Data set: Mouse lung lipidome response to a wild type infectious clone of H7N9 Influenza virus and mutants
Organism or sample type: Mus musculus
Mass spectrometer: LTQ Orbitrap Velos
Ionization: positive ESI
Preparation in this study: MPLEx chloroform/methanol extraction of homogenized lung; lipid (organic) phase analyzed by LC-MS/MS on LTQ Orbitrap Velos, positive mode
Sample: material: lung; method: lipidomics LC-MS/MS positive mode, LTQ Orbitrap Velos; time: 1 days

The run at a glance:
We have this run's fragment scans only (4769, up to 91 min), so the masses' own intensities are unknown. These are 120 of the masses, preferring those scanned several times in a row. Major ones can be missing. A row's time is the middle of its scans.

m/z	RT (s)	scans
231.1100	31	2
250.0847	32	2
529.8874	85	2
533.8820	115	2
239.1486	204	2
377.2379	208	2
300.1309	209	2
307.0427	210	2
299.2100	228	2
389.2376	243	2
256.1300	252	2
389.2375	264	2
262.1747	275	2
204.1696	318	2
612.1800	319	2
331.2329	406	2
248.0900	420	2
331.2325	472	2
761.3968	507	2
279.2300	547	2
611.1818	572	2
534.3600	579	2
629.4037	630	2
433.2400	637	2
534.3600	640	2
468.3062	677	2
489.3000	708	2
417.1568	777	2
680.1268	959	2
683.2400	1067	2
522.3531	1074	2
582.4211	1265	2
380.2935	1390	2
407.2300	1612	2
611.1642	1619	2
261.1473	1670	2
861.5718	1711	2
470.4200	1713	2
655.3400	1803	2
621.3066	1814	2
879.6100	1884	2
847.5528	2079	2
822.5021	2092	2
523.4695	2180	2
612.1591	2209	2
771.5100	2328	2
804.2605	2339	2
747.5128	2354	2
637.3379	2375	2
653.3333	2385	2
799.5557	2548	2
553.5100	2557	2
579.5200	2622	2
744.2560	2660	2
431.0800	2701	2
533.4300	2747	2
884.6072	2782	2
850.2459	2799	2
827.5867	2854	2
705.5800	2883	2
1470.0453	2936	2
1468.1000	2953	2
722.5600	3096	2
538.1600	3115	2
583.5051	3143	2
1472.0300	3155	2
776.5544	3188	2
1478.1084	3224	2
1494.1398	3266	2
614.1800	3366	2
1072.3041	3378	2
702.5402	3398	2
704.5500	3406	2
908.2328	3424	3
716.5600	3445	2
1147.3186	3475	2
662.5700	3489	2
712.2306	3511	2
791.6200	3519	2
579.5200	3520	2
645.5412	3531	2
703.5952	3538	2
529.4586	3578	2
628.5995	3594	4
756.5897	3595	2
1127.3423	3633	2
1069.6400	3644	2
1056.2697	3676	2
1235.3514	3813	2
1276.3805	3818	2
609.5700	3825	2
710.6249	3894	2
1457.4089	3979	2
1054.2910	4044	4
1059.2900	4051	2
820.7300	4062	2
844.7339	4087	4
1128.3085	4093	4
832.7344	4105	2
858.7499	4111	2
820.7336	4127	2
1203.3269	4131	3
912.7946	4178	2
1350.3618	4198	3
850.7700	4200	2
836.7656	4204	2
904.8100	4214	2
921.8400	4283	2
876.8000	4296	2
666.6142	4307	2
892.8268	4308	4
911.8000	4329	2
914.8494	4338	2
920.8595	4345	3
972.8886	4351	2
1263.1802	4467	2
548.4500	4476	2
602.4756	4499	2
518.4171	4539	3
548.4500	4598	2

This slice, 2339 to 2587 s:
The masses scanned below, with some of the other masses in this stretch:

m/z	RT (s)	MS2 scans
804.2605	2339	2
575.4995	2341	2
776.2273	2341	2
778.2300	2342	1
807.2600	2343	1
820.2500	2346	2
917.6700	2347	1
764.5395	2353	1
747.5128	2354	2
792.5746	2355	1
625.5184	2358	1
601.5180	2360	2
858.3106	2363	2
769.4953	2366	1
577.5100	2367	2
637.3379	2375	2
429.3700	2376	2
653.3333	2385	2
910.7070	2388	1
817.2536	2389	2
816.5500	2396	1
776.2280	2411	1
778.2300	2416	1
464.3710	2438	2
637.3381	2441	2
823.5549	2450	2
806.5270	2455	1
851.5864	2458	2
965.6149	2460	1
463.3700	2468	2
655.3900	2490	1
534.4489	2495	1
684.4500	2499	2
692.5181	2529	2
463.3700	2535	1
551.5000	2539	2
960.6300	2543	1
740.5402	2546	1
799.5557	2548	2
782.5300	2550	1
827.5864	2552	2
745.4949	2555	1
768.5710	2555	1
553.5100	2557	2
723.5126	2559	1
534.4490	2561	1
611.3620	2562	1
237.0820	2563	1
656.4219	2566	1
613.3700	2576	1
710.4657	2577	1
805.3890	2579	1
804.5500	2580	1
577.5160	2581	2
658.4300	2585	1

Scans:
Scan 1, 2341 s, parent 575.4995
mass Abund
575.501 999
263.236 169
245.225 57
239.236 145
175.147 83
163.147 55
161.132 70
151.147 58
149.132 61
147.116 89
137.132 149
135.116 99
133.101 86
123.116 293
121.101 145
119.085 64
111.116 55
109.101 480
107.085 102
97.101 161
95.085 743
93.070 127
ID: Composition C37H67O4+; not identified further. Estimated probability 0.99. Class: Glycerolipids.
Assigned peaks:
575.501 precursor
263.236 C18H31O+
245.225 C18H29+
239.236 C16H31O+
175.147 C13H19+
163.147 C12H19+
161.132 C12H17+
151.147 C11H19+
149.132 C11H17+
147.116 C11H15+
137.132 C10H17+
135.116 C10H15+
133.101 C10H13+
123.116 C9H15+
121.101 C9H13+
119.085 C9H11+
111.116 C8H15+
109.101 C8H13+
107.085 C8H11+
97.101 C7H13+
95.085 C7H11+
93.070 C7H9+

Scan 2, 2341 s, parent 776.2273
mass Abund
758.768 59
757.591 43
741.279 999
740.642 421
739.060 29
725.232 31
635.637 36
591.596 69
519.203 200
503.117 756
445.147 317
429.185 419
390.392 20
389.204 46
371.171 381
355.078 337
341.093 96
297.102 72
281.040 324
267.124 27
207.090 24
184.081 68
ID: Likely siloxane background ion. This scan alone may not settle the call. Estimated probability 0.93.

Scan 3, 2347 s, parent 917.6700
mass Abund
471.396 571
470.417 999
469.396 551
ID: Best ion formula, uncertain: C53H94N2O8P+. Estimated probability 0.64.
Assigned peaks:
470.417 C28H56NO4+

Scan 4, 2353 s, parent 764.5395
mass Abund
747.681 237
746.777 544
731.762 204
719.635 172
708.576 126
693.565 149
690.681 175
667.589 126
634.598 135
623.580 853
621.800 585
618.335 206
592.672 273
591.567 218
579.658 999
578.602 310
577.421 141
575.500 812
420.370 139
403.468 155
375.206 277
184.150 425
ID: Best ion formula, uncertain: C40H79NO10P+. Some main peaks are unassigned, so the spectrum may be mixed.

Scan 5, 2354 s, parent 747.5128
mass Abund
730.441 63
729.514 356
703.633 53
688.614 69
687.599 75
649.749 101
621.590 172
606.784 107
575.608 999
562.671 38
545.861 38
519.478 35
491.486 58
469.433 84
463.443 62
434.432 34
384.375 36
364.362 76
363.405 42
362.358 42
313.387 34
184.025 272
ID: Best ion formula, uncertain: C40H76O10P+. This ion alone may not settle the call. Some main peaks are unassigned, so the spectrum may be mixed.

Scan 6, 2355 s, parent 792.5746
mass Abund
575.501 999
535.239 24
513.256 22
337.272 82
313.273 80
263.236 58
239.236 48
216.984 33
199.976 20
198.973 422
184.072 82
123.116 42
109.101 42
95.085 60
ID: Best ion formula, uncertain: C42H83NO10P+. Estimated probability 0.62.
Assigned peaks:
575.501 C37H67O4+
337.272 C21H37O3+
313.273 C19H37O3+
263.236 C18H31O+
239.236 C16H31O+
184.072 C5H15NO4P+
123.116 C9H15+
109.101 C8H13+
95.085 C7H11+

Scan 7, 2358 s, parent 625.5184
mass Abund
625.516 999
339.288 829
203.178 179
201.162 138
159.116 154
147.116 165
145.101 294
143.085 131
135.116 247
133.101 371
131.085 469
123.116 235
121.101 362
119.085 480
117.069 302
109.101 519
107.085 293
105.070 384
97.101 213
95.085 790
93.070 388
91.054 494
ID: Ion C41H69O4+, likely [M+H-H2O]+ of C41H70O5; structure open. Estimated probability 0.98. Class: Glycerolipids.
Assigned peaks:
625.516 precursor
339.288 C21H39O3+
203.178 C15H23+
201.162 C15H21+
159.116 C12H15+
147.116 C11H15+
145.101 C11H13+
143.085 C11H11+
135.116 C10H15+
133.101 C10H13+
131.085 C10H11+
123.116 C9H15+
121.101 C9H13+
119.085 C9H11+
117.069 C9H9+
109.101 C8H13+
107.085 C8H11+
105.070 C8H9+
97.101 C7H13+
95.085 C7H11+
93.070 C7H9+
91.054 C7H7+

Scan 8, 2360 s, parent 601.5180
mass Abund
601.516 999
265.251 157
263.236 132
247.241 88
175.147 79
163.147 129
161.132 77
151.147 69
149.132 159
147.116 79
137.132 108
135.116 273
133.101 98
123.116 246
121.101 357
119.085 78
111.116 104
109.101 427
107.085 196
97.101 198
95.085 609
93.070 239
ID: Ion C39H69O4+, likely [M+H-H2O]+ of C39H70O5; structure open. Estimated probability 0.83.
Assigned peaks:
601.516 precursor
265.251 C18H33O+
263.236 C18H31O+
247.241 C18H31+
175.147 C13H19+
163.147 C12H19+
161.132 C12H17+
151.147 C11H19+
149.132 C11H17+
147.116 C11H15+
137.132 C10H17+
135.116 C10H15+
133.101 C10H13+
123.116 C9H15+
121.101 C9H13+
119.085 C9H11+
111.116 C8H15+
109.101 C8H13+
107.085 C8H11+
97.101 C7H13+
95.085 C7H11+
93.070 C7H9+

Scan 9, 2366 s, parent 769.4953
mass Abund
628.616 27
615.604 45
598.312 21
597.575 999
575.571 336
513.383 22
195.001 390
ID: Best ion formula, uncertain: C40H75NaO10P+. Some main peaks are unassigned, so the spectrum may be mixed.

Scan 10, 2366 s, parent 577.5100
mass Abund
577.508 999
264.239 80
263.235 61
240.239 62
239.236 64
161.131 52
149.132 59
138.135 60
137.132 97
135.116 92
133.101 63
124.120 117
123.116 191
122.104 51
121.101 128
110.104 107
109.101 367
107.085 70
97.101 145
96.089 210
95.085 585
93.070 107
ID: Fragments with one fitting formula: 161.131 C12H17+, 149.132 C11H17+, 137.132 C10H17+, 135.116 C10H15+, 133.101 C10H13+, 123.116 C9H15+, 121.101 C9H13+, 109.101 C8H13+, 107.085 C8H11+, 97.101 C7H13+, 95.085 C7H11+, 93.070 C7H9+. Formula: undetermined. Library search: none.

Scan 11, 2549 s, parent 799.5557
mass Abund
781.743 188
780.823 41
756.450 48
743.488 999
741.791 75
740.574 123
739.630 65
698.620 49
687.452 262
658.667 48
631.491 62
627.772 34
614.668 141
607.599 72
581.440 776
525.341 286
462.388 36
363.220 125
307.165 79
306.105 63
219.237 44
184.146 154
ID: Best ion formula, uncertain: C43H80N2O9P+. This ion alone may not settle the call.

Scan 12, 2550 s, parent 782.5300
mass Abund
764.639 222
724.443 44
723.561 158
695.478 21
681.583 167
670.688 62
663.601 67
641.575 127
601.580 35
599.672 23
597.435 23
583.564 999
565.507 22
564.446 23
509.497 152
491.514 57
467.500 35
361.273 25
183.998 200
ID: Best ion formula, uncertain: C43H77NO9P+. This scan alone may not settle the call.

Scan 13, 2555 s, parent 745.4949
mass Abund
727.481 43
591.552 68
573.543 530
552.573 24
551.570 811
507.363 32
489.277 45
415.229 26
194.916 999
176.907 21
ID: Best ion formula, uncertain: C38H75NaO10P+. This scan alone may not settle the call. Some main peaks are unassigned, so the spectrum may be mixed.

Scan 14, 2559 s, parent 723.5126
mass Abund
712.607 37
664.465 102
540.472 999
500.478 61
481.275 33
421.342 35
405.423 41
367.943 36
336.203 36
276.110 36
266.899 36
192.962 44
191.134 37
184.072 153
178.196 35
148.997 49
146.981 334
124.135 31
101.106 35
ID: Best ion formula, uncertain: C38H76O10P+. This ion alone may not settle the call. Estimated probability 0.56.

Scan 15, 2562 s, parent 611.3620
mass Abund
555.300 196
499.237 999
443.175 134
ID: Best ion formula, uncertain: C40H52O3P+. Estimated probability 0.66. Class: Benzene and substituted derivatives.
Possible structures for C40H51O3P [M+H]+ (probability):
CC(C)(C)c1ccc(OP(Oc2ccc(-c3ccccc3)cc2)Oc2ccc(C(C)(C)C)cc2C(C)(C)C)c(C(C)(C)C)c1 (in silico) (10%)
other (90%)
Assigned peaks:
555.300 C36H44O3P+ loss of C4H8
499.237 C32H36O3P+
443.175 C28H28O3P+

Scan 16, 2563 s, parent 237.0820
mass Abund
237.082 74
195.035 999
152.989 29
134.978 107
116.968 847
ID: Likely inorganic or metal-containing ion. Estimated probability 0.93.

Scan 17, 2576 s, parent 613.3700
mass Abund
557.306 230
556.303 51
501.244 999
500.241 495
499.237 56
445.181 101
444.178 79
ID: Best ion formula, uncertain: C36H53O8+. This ion alone may not settle the call. Estimated probability 0.59.
Assigned peaks:
557.306 C32H45O8+ loss of C4H8
501.244 C28H37O8+
500.241 C28H36O8+•

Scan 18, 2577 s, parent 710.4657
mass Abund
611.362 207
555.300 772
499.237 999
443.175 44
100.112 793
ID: Ranked ion formulas (unconfirmed): C35H68NO13+ 0.55. If C35H68NO13+: fragment formulas: 611.362 C29H55O13+, 555.300 C25H47O13+, 499.237 C21H39O13+, 443.175 C17H31O13+. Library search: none.

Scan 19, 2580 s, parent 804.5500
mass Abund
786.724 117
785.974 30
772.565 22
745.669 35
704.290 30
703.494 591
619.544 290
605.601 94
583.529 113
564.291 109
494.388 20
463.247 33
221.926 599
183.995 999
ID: Tentatively the lipid PC 38:7 (C46H78NO8P, [M+H]+). Estimated probability 0.59.
Assigned peaks:
703.494 C41H70NO6P+•
619.544 C43H71O2+
605.601 C44H77+
583.529 C36H71O5+

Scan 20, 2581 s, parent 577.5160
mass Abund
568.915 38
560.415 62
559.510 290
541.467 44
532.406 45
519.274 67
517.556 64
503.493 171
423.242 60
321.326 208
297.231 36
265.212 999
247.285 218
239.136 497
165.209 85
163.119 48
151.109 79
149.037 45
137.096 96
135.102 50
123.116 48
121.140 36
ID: Composition C37H69O4+; not identified further. This scan alone may not settle the call. Some main peaks are unassigned, so the spectrum may be mixed.

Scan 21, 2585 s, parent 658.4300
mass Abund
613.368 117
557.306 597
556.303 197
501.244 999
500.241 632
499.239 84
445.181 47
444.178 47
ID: Ranked ion formulas (unconfirmed): C38H60NO8+ 0.14. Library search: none.

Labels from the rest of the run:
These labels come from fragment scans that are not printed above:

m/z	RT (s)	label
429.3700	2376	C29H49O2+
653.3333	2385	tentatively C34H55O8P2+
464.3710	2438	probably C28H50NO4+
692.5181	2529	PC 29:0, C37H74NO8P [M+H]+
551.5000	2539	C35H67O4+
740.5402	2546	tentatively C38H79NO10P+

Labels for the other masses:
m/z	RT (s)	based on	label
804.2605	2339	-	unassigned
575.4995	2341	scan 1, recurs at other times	C37H67O4+ (perhaps background, or a peak's tail)
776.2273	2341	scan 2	probably a siloxane background ion
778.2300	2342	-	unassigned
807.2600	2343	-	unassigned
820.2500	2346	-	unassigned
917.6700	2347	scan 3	tentatively C53H94N2O8P+
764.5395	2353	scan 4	tentatively C40H79NO10P+ (the spectrum may be mixed)
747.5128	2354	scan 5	tentatively C40H76O10P+ (the spectrum may be mixed)
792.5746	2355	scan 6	tentatively C42H83NO10P+
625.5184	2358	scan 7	probably C41H70O5 [M+H-H2O]+
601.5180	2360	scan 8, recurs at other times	probably C39H70O5 [M+H-H2O]+ (perhaps background, or a peak's tail)
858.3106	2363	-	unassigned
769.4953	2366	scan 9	tentatively C40H75NaO10P+ (the spectrum may be mixed)
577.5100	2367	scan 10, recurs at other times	unassigned (perhaps background, or a peak's tail)
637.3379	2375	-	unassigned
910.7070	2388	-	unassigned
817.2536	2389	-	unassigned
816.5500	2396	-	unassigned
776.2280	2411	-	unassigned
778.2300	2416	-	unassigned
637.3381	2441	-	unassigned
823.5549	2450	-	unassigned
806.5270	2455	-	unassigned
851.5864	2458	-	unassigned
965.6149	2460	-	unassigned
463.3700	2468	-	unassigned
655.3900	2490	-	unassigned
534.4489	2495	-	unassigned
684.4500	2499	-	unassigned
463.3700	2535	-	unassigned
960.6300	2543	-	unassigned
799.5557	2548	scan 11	tentatively C43H80N2O9P+
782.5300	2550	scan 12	tentatively C43H77NO9P+
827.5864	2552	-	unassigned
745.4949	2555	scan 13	tentatively C38H75NaO10P+ (the spectrum may be mixed)
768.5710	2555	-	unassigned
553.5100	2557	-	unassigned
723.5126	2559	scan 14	tentatively C38H76O10P+
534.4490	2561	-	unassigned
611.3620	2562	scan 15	tentatively C40H52O3P+
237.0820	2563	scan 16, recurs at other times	probably an inorganic or metal-containing ion (perhaps background, or a peak's tail)
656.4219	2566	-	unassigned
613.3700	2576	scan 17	tentatively C36H53O8+
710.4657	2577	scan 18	unassigned
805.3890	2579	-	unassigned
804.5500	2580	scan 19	tentatively PC 38:7, C46H78NO8P [M+H]+
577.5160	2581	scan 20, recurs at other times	probably C37H69O4+ (the spectrum may be mixed) (perhaps background, or a peak's tail)
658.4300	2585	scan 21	unassigned